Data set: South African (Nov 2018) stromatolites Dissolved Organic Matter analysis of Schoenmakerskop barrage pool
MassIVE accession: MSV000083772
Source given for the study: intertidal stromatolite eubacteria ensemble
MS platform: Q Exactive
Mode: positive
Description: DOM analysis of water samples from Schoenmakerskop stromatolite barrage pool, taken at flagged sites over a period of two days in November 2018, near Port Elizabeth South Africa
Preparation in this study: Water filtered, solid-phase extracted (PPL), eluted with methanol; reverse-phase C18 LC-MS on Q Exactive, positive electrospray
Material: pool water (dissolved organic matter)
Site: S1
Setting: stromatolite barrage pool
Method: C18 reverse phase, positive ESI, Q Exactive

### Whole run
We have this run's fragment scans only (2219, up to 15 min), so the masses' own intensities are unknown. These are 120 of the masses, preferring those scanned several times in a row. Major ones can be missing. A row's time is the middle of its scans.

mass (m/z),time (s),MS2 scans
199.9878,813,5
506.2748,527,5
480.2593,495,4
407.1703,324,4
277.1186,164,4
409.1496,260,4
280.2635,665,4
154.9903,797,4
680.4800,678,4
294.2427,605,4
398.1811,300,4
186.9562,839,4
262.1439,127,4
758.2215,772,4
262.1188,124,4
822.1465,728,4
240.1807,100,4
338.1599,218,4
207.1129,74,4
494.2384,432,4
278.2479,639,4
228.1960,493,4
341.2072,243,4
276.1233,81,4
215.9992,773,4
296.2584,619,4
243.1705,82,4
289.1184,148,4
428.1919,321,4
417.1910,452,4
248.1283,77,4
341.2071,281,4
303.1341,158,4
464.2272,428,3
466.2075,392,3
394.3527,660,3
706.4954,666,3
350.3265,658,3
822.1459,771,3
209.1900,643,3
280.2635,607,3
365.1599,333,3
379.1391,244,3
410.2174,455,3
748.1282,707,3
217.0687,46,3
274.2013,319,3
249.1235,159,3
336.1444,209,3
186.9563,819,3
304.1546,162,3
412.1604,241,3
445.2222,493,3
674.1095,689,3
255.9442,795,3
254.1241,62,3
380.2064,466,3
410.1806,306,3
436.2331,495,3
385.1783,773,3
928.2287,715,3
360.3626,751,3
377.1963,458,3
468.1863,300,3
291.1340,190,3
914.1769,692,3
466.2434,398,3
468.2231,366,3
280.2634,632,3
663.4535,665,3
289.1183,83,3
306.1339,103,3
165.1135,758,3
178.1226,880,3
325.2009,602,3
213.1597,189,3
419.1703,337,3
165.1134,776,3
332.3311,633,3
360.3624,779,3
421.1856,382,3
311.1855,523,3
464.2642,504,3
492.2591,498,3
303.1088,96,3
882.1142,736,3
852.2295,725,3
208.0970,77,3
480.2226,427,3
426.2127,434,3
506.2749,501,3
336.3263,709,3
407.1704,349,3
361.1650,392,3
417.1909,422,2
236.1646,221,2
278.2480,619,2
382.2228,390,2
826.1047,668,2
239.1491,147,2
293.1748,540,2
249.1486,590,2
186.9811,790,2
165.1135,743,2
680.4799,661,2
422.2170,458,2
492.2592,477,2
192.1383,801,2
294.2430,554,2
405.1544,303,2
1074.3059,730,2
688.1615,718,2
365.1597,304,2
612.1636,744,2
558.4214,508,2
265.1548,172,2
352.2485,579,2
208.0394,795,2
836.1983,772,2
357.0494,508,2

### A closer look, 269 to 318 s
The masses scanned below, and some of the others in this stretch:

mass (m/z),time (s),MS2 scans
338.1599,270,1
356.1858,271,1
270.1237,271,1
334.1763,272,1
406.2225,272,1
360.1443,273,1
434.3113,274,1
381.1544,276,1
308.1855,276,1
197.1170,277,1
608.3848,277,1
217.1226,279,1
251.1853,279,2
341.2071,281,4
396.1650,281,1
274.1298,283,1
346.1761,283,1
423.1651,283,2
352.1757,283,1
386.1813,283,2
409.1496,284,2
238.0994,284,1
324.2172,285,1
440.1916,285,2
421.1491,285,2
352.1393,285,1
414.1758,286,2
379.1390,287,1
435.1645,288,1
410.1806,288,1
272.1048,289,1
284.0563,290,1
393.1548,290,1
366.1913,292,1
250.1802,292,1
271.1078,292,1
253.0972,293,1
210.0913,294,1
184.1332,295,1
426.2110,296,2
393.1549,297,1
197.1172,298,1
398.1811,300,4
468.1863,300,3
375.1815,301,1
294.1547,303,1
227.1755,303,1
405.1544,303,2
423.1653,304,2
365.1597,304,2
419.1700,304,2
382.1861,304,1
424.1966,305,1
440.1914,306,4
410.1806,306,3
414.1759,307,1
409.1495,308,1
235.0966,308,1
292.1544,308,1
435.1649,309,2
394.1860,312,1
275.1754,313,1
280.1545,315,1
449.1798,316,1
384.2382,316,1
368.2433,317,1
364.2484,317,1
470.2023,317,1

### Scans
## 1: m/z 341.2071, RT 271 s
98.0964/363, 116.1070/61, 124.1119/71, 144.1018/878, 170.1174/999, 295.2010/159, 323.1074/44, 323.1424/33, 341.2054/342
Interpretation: Perindoprilat, CCCC(NC(C)C(=O)N1C(C(=O)O)CC2CCCCC21)C(=O)O or a close isomer (C17H28N2O5, [M+H]+). Confidence 0.96. Likely class: Carboxylic acids and derivatives.
Peaks:
- 98.0964 C6H12N+
- 116.1070 C6H14NO+
- 124.1119 C8H14N+
- 144.1018 C7H14NO2+
- 170.1174 C9H16NO2+
- 295.2010 C16H27N2O3+
- 341.2054 C17H29N2O5+ (precursor)

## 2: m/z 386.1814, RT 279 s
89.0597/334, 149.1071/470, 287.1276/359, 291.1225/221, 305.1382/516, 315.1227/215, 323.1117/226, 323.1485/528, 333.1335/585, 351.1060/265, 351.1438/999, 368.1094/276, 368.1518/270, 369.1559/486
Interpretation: Ion C18H28NO8+, likely [M+NH4]+ of C18H24O8; structure open. Confidence 0.96.
Peaks:
- 89.0597 C4H9O2+
- 287.1276 C17H19O4+
- 291.1225 C16H19O5+
- 305.1382 C17H21O5+
- 315.1227 C18H19O5+
- 323.1117 C16H19O7+
- 323.1485 C17H23O6+
- 333.1335 C18H21O6+
- 351.1438 C18H23O7+

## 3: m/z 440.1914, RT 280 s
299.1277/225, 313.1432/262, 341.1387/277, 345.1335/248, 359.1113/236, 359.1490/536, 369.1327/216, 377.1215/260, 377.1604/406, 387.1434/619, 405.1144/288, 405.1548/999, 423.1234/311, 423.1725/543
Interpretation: Ion C21H30NO9+, likely [M+NH4]+ of C21H26O9; structure open. Confidence 0.92.
Peaks:
- 299.1277 C18H19O4+
- 313.1432 C19H21O4+
- 341.1387 C20H21O5+
- 345.1335 C19H21O6+
- 359.1113 C19H19O7+
- 359.1490 C20H23O6+
- 369.1327 C21H21O6+
- 377.1604 C20H25O7+
- 387.1434 C21H23O7+
- 405.1548 C21H25O8+

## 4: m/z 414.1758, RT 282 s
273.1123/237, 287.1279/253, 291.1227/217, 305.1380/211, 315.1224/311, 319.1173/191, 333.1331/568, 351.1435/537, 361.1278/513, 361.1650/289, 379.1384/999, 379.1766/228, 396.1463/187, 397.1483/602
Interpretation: Ion C19H28NO9+, likely [M+NH4]+ of C19H24O9; structure open. Confidence 0.96.
Peaks:
- 273.1123 C16H17O4+
- 287.1279 C17H19O4+
- 291.1227 C16H19O5+
- 305.1380 C17H21O5+
- 315.1224 C18H19O5+
- 319.1173 C17H19O6+
- 333.1331 C18H21O6+
- 351.1435 C18H23O7+
- 361.1278 C19H21O7+
- 379.1384 C19H23O8+
- 397.1483 C19H25O9+

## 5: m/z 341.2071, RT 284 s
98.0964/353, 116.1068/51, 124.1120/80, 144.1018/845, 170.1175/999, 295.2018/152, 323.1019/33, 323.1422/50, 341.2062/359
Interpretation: Perindoprilat, CCCC(NC(C)C(=O)N1C(C(=O)O)CC2CCCCC21)C(=O)O or a close isomer (C17H28N2O5, [M+H]+). Confidence 0.96. Likely class: Carboxylic acids and derivatives.
Peaks:
- 98.0964 C6H12N+
- 116.1068 C6H14NO+
- 124.1120 C8H14N+
- 144.1018 C7H14NO2+
- 170.1175 C9H16NO2+
- 295.2018 C16H27N2O3+
- 341.2062 C17H29N2O5+ (precursor)

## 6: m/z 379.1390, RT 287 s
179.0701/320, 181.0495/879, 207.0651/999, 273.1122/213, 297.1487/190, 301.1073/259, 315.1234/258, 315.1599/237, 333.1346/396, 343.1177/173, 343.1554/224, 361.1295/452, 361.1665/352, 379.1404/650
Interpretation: Elutes with scan 4, and the two masses fit one molecule, C19H24O9, as [M+NH4]+ there and [M+H-H2O]+ here. That would make the ion C19H23O8+.
Peaks:
- 179.0701 C10H11O3+
- 181.0495 C9H9O4+
- 207.0651 C11H11O4+
- 273.1122 C16H17O4+
- 301.1073 C17H17O5+
- 315.1234 C18H19O5+
- 343.1177 C19H19O6+
- 379.1404 C19H23O8+ (precursor)

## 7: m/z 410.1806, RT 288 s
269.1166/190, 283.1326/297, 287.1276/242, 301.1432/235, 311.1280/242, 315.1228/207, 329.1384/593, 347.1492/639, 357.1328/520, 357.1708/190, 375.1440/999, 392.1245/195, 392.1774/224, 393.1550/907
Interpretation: Ion C20H28NO8+, likely [M+NH4]+ of C20H24O8; structure open. Confidence 0.94.
Peaks:
- 269.1166 C17H17O3+
- 283.1326 C18H19O3+
- 287.1276 C17H19O4+
- 301.1432 C18H21O4+
- 311.1280 C19H19O4+
- 315.1228 C18H19O5+
- 329.1384 C19H21O5+
- 347.1492 C19H23O6+
- 357.1328 C20H21O6+
- 375.1440 C20H23O7+
- 393.1550 C20H25O8+

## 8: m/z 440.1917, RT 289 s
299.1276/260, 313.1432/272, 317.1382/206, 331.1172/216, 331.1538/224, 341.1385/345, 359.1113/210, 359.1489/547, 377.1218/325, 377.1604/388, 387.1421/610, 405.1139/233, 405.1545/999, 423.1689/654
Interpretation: Ion C21H30NO9+, likely [M+NH4]+ of C21H26O9; structure open. Confidence 0.93.
Peaks:
- 299.1276 C18H19O4+
- 313.1432 C19H21O4+
- 317.1382 C18H21O5+
- 331.1172 C18H19O6+
- 331.1538 C19H23O5+
- 341.1385 C20H21O5+
- 359.1113 C19H19O7+
- 359.1489 C20H23O6+
- 377.1218 C19H21O8+
- 377.1604 C20H25O7+
- 405.1545 C21H25O8+

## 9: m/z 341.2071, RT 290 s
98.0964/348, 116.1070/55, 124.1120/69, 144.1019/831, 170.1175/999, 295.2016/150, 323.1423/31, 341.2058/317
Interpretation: Perindoprilat, CCCC(NC(C)C(=O)N1C(C(=O)O)CC2CCCCC21)C(=O)O or a close isomer (C17H28N2O5, [M+H]+). Confidence 0.98. Likely class: Carboxylic acids and derivatives.
Peaks:
- 98.0964 C6H12N+
- 116.1070 C6H14NO+
- 124.1120 C8H14N+
- 144.1019 C7H14NO2+
- 170.1175 C9H16NO2+
- 295.2016 C16H27N2O3+
- 341.2058 C17H29N2O5+ (precursor)

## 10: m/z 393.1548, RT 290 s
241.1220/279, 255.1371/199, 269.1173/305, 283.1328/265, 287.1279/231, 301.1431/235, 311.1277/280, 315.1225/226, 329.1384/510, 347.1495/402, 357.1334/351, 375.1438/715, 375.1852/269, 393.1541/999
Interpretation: Ion formula C20H25O8+; adduct and structure open. Confidence 1.00.
Peaks:
- 241.1220 C16H17O2+
- 255.1371 C17H19O2+
- 269.1173 C17H17O3+
- 283.1328 C18H19O3+
- 287.1279 C17H19O4+
- 301.1431 C18H21O4+
- 311.1277 C19H19O4+
- 315.1225 C18H19O5+
- 329.1384 C19H21O5+
- 347.1495 C19H23O6+
- 357.1334 C20H21O6+
- 375.1438 C20H23O7+
- 393.1541 C20H25O8+ (precursor)

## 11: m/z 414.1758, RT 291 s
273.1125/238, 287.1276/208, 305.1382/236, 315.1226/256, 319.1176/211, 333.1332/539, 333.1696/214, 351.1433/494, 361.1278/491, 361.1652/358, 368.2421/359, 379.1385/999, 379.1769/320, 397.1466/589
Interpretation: Ion C19H28NO9+, likely [M+NH4]+ of C19H24O9; structure open. Confidence 0.96.
Peaks:
- 273.1125 C16H17O4+
- 287.1276 C17H19O4+
- 305.1382 C17H21O5+
- 315.1226 C18H19O5+
- 319.1176 C17H19O6+
- 333.1332 C18H21O6+
- 351.1433 C18H23O7+
- 361.1278 C19H21O7+
- 379.1385 C19H23O8+

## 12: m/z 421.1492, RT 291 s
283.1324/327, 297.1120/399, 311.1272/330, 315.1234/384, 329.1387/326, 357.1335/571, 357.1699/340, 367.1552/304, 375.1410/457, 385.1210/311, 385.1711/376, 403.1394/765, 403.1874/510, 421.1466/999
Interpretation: Ion formula C21H25O9+; adduct and structure open. Confidence 0.92.
Peaks:
- 283.1324 C18H19O3+
- 297.1120 C18H17O4+
- 311.1272 C19H19O4+
- 315.1234 C18H19O5+
- 329.1387 C19H21O5+
- 357.1335 C20H21O6+
- 403.1394 C21H23O8+
- 421.1466 C21H25O9+ (precursor)

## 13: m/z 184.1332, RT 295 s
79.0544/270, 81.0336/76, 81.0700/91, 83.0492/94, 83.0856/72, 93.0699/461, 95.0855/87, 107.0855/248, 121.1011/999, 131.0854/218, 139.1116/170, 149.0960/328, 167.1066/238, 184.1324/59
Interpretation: Ion formula C10H18NO2+; adduct and structure open. Confidence 1.00.
Peaks:
- 79.0544 C6H7+
- 81.0336 C5H5O+
- 81.0700 C6H9+
- 83.0492 C5H7O+
- 83.0856 C6H11+
- 93.0699 C7H9+
- 95.0855 C7H11+
- 107.0855 C8H11+
- 121.1011 C9H13+
- 131.0854 C10H11+
- 139.1116 C9H15O+
- 149.0960 C10H13O+
- 167.1066 C10H15O2+
- 184.1324 C10H18NO2+ (precursor)

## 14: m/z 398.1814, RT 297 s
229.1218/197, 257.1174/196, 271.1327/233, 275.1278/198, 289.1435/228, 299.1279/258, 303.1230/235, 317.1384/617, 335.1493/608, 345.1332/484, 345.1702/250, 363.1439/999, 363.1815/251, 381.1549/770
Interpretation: Ion C19H28NO8+, likely [M+NH4]+ of C19H24O8; structure open. Confidence 0.98.
Peaks:
- 229.1218 C15H17O2+
- 257.1174 C16H17O3+
- 271.1327 C17H19O3+
- 275.1278 C16H19O4+
- 289.1435 C17H21O4+
- 299.1279 C18H19O4+
- 303.1230 C17H19O5+
- 317.1384 C18H21O5+
- 335.1493 C18H23O6+
- 345.1332 C19H21O6+
- 363.1439 C19H23O7+
- 381.1549 C19H25O8+

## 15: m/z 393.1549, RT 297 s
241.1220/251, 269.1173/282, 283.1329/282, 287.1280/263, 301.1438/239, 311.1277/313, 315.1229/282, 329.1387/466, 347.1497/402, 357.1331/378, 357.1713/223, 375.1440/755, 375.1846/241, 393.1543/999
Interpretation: Ion formula C20H25O8+; adduct and structure open. Confidence 1.00.
Peaks:
- 241.1220 C16H17O2+
- 269.1173 C17H17O3+
- 283.1329 C18H19O3+
- 287.1280 C17H19O4+
- 301.1438 C18H21O4+
- 311.1277 C19H19O4+
- 315.1229 C18H19O5+
- 329.1387 C19H21O5+
- 347.1497 C19H23O6+
- 357.1331 C20H21O6+
- 375.1440 C20H23O7+
- 393.1543 C20H25O8+ (precursor)

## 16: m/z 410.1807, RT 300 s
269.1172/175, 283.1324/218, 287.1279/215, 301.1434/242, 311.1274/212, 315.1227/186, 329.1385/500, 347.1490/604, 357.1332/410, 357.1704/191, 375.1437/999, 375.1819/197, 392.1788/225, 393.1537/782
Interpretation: Ion C20H28NO8+, likely [M+NH4]+ of C20H24O8; structure open. Confidence 0.95.
Peaks:
- 269.1172 C17H17O3+
- 283.1324 C18H19O3+
- 287.1279 C17H19O4+
- 301.1434 C18H21O4+
- 311.1274 C19H19O4+
- 315.1227 C18H19O5+
- 329.1385 C19H21O5+
- 347.1490 C19H23O6+
- 357.1332 C20H21O6+
- 375.1437 C20H23O7+
- 393.1537 C20H25O8+

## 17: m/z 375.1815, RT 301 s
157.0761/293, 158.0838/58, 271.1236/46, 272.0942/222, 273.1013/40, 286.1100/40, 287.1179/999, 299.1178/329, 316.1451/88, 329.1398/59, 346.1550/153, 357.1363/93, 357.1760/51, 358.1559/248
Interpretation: Ion formula C22H23N4O2+; adduct and structure open. Confidence 0.95.
Peaks:
- 157.0761 C10H9N2+
- 271.1236 C19H15N2+
- 272.0942 C18H12N2O+•
- 273.1013 C18H13N2O+
- 287.1179 C19H15N2O+
- 299.1178 C20H15N2O+
- 316.1451 C20H18N3O+
- 329.1398 C20H17N4O+
- 346.1550 C21H20N3O2+
- 358.1559 C22H20N3O2+

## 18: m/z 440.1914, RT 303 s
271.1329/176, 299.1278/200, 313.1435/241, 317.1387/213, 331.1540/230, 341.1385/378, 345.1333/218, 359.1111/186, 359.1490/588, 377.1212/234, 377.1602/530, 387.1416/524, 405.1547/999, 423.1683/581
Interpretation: Ion C21H30NO9+, likely [M+NH4]+ of C21H26O9; structure open. Confidence 0.93.
Peaks:
- 271.1329 C17H19O3+
- 299.1278 C18H19O4+
- 313.1435 C19H21O4+
- 317.1387 C18H21O5+
- 331.1540 C19H23O5+
- 341.1385 C20H21O5+
- 345.1333 C19H21O6+
- 359.1490 C20H23O6+
- 377.1602 C20H25O7+
- 405.1547 C21H25O8+

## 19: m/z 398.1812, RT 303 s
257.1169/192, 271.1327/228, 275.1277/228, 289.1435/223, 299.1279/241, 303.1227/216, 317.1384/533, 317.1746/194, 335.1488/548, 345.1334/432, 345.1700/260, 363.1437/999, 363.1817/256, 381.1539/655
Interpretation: Ion formula C19H28NO8+; adduct and structure open. Confidence 1.00.
Peaks:
- 257.1169 C16H17O3+
- 271.1327 C17H19O3+
- 275.1277 C16H19O4+
- 289.1435 C17H21O4+
- 299.1279 C18H19O4+
- 303.1227 C17H19O5+
- 317.1384 C18H21O5+
- 335.1488 C18H23O6+
- 345.1334 C19H21O6+
- 363.1437 C19H23O7+
- 381.1539 C19H25O8+

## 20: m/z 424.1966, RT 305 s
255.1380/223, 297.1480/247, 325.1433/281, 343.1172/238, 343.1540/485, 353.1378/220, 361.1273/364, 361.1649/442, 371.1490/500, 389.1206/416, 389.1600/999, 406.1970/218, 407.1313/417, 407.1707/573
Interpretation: Ion C21H30NO8+, likely [M+NH4]+ of C21H26O8; structure open. Confidence 0.93.
Peaks:
- 255.1380 C17H19O2+
- 297.1480 C19H21O3+
- 325.1433 C20H21O4+
- 343.1172 C19H19O6+
- 343.1540 C20H23O5+
- 353.1378 C21H21O5+
- 361.1273 C19H21O7+
- 361.1649 C20H25O6+
- 371.1490 C21H23O6+
- 389.1600 C21H25O7+
- 407.1707 C21H27O8+

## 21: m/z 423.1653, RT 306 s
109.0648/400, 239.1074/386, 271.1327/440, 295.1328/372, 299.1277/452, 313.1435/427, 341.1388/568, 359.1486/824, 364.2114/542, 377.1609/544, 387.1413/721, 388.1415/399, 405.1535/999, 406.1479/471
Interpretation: Ion C21H27O9+, likely [M+H]+ of C21H26O9; structure open. Confidence 0.95.
Peaks:
- 109.0648 C7H9O+
- 239.1074 C16H15O2+
- 271.1327 C17H19O3+
- 295.1328 C19H19O3+
- 299.1277 C18H19O4+
- 313.1435 C19H21O4+
- 341.1388 C20H21O5+
- 359.1486 C20H23O6+
- 405.1535 C21H25O8+

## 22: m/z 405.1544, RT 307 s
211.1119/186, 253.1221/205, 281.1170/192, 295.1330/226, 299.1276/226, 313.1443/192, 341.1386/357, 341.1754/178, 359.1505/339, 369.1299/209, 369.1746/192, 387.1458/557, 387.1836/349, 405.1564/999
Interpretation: Comes out with scan 21, and the two masses fit one molecule, C21H26O9, as [M+H]+ there and [M+H-H2O]+ here. Without that clue: Reads as calcium adduct ion (CaC15H29N2O8+). Confidence 0.69.

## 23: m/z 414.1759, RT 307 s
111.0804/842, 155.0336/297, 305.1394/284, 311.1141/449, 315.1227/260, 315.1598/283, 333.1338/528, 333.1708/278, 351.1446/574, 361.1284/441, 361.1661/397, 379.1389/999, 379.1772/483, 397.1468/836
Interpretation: Ion formula C19H28NO9+; adduct and structure open. Confidence 0.96.
Peaks:
- 111.0804 C7H11O+
- 155.0336 C7H7O4+
- 311.1141 C18H17NO4+•
- 315.1227 C18H19O5+
- 333.1338 C18H21O6+
- 351.1446 C18H23O7+
- 361.1284 C19H21O7+
- 379.1389 C19H23O8+

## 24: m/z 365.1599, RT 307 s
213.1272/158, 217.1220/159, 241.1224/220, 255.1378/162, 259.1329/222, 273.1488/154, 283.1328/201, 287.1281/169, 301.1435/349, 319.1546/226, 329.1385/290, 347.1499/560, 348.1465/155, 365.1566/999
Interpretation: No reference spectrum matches. No formula scored well. Losses from the precursor: H2O to 347.1499, 2 H2O to 329.1385, CH2O2 to 319.1546, CH2O2 + H2O to 301.1435.

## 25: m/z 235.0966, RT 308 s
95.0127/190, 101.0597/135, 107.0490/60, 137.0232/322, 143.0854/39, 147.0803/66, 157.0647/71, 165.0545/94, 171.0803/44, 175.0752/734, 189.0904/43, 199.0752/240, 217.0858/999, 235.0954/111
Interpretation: Ion formula C13H15O4+; adduct and structure open. Confidence 1.00.
Peaks:
- 95.0127 C5H3O2+
- 101.0597 C5H9O2+
- 107.0490 C7H7O+
- 137.0232 C7H5O3+
- 147.0803 C10H11O+
- 157.0647 C11H9O+
- 165.0545 C9H9O3+
- 171.0803 C12H11O+
- 175.0752 C11H11O2+
- 189.0904 C12H13O2+
- 199.0752 C13H11O2+
- 217.0858 C13H13O3+
- 235.0954 C13H15O4+ (precursor)

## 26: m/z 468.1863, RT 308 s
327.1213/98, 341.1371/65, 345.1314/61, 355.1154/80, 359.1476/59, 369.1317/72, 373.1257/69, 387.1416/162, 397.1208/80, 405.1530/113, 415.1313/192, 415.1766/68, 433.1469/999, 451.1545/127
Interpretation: Ion formula probably C22H30NO10+.

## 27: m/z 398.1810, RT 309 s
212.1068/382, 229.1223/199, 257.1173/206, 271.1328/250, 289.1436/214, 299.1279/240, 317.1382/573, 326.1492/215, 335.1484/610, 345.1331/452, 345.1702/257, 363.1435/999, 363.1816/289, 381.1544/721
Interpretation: Ion formula C19H28NO8+; adduct and structure open. Confidence 1.00.
Peaks:
- 212.1068 C14H14NO+
- 229.1223 C15H17O2+
- 257.1173 C16H17O3+
- 271.1328 C17H19O3+
- 289.1436 C17H21O4+
- 299.1279 C18H19O4+
- 317.1382 C18H21O5+
- 335.1484 C18H23O6+
- 345.1331 C19H21O6+
- 363.1435 C19H23O7+
- 381.1544 C19H25O8+

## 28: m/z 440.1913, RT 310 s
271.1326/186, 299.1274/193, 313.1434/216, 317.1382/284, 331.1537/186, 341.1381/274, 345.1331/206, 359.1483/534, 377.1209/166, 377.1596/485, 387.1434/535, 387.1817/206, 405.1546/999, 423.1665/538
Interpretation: Ion C21H30NO9+, likely [M+NH4]+ of C21H26O9; structure open. Confidence 0.96.
Peaks:
- 271.1326 C17H19O3+
- 299.1274 C18H19O4+
- 313.1434 C19H21O4+
- 317.1382 C18H21O5+
- 331.1537 C19H23O5+
- 341.1381 C20H21O5+
- 345.1331 C19H21O6+
- 359.1483 C20H23O6+
- 377.1596 C20H25O7+
- 387.1434 C21H23O7+
- 405.1546 C21H25O8+

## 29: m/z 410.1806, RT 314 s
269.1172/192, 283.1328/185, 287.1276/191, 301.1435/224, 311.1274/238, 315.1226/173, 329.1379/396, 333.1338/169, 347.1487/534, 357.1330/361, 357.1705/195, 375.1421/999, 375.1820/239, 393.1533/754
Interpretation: Ion C20H28NO8+, likely [M+NH4]+ of C20H24O8; structure open. Confidence 0.92.
Peaks:
- 269.1172 C17H17O3+
- 283.1328 C18H19O3+
- 287.1276 C17H19O4+
- 301.1435 C18H21O4+
- 311.1274 C19H19O4+
- 315.1226 C18H19O5+
- 329.1379 C19H21O5+
- 333.1338 C18H21O6+
- 347.1487 C19H23O6+
- 357.1330 C20H21O6+
- 393.1533 C20H25O8+

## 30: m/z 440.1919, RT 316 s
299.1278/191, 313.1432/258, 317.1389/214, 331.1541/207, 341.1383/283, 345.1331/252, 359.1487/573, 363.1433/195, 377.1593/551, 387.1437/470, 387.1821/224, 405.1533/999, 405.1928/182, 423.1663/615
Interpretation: Ion C21H30NO9+, likely [M+NH4]+ of C21H26O9; structure open. Confidence 0.96.
Peaks:
- 299.1278 C18H19O4+
- 313.1432 C19H21O4+
- 317.1389 C18H21O5+
- 331.1541 C19H23O5+
- 341.1383 C20H21O5+
- 345.1331 C19H21O6+
- 359.1487 C20H23O6+
- 363.1433 C19H23O7+
- 377.1593 C20H25O7+
- 387.1437 C21H23O7+
- 405.1533 C21H25O8+

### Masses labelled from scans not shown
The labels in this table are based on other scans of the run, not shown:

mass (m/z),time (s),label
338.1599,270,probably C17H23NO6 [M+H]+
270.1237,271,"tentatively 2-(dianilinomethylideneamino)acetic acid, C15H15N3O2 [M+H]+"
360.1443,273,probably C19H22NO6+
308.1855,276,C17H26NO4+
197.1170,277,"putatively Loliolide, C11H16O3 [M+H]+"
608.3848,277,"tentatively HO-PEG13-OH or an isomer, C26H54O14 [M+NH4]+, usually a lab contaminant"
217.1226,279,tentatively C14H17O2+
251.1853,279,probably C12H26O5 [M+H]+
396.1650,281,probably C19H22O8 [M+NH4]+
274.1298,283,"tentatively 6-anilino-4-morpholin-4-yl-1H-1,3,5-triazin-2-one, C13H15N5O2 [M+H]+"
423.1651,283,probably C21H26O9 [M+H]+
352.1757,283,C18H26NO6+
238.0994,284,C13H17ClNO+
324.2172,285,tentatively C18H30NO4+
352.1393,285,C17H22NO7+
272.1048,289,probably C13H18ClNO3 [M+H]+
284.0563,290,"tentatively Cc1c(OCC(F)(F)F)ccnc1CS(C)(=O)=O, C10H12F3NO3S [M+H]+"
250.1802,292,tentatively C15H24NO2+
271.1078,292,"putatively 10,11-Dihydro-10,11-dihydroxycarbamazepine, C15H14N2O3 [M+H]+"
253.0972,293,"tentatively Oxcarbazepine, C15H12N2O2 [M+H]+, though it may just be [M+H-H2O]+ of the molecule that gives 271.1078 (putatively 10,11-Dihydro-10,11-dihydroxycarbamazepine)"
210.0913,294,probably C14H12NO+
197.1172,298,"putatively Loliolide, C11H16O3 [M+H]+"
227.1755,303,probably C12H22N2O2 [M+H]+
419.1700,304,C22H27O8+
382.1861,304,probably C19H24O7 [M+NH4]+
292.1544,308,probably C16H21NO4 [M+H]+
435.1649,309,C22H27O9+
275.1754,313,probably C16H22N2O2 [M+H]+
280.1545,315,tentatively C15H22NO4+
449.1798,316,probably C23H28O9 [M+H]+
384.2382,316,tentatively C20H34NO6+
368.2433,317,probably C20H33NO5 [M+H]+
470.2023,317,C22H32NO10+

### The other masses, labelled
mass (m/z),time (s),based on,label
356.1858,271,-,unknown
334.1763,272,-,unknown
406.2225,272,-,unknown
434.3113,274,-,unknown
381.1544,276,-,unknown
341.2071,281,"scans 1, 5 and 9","Perindoprilat or an isomer, C17H28N2O5 [M+H]+"
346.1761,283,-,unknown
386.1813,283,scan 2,probably C18H24O8 [M+NH4]+
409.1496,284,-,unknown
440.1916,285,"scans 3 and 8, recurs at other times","probably C21H26O9 [M+NH4]+ (perhaps background, or a peak's tail)"
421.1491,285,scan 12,C21H25O9+
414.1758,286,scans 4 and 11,probably C19H24O9 [M+NH4]+
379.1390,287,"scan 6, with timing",probably [M+H-H2O]+ of the molecule that gives 414.1758 (C19H24O9)
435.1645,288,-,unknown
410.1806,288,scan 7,probably C20H24O8 [M+NH4]+
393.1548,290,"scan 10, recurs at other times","C20H25O8+ (perhaps background, or a peak's tail)"
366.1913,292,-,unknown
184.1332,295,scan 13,C10H18NO2+
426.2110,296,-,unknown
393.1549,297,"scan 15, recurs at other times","C20H25O8+ (perhaps background, or a peak's tail)"
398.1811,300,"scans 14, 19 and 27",probably C19H24O8 [M+NH4]+
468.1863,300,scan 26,tentatively C22H30NO10+
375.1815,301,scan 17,C22H23N4O2+
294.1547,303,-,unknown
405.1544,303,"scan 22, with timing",probably [M+H-H2O]+ of the molecule that gives 423.1653 (C21H26O9)
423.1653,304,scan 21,probably C21H26O9 [M+H]+
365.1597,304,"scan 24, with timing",probably [M+H]+ of the molecule that gives 382.1861 (C19H24O7)
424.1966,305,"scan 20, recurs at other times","probably C21H26O8 [M+NH4]+ (perhaps background, or a peak's tail)"
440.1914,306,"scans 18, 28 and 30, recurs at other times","probably C21H26O9 [M+NH4]+ (perhaps background, or a peak's tail)"
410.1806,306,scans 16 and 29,probably C20H24O8 [M+NH4]+
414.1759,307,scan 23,C19H28NO9+
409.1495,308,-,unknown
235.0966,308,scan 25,C13H15O4+
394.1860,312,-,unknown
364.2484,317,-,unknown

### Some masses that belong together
- At 286 s, 2 masses probably come from one molecule, C19H24O9: 414.1758 [M+NH4]+ and 379.1390 [M+H-H2O]+.
- At 304 s, 2 masses probably come from one molecule, C21H26O9: 423.1653 [M+H]+ and 405.1544 [M+H-H2O]+.
- At 304 s, 2 masses probably come from one molecule, C19H24O7: 382.1861 [M+NH4]+ and 365.1597 [M+H]+.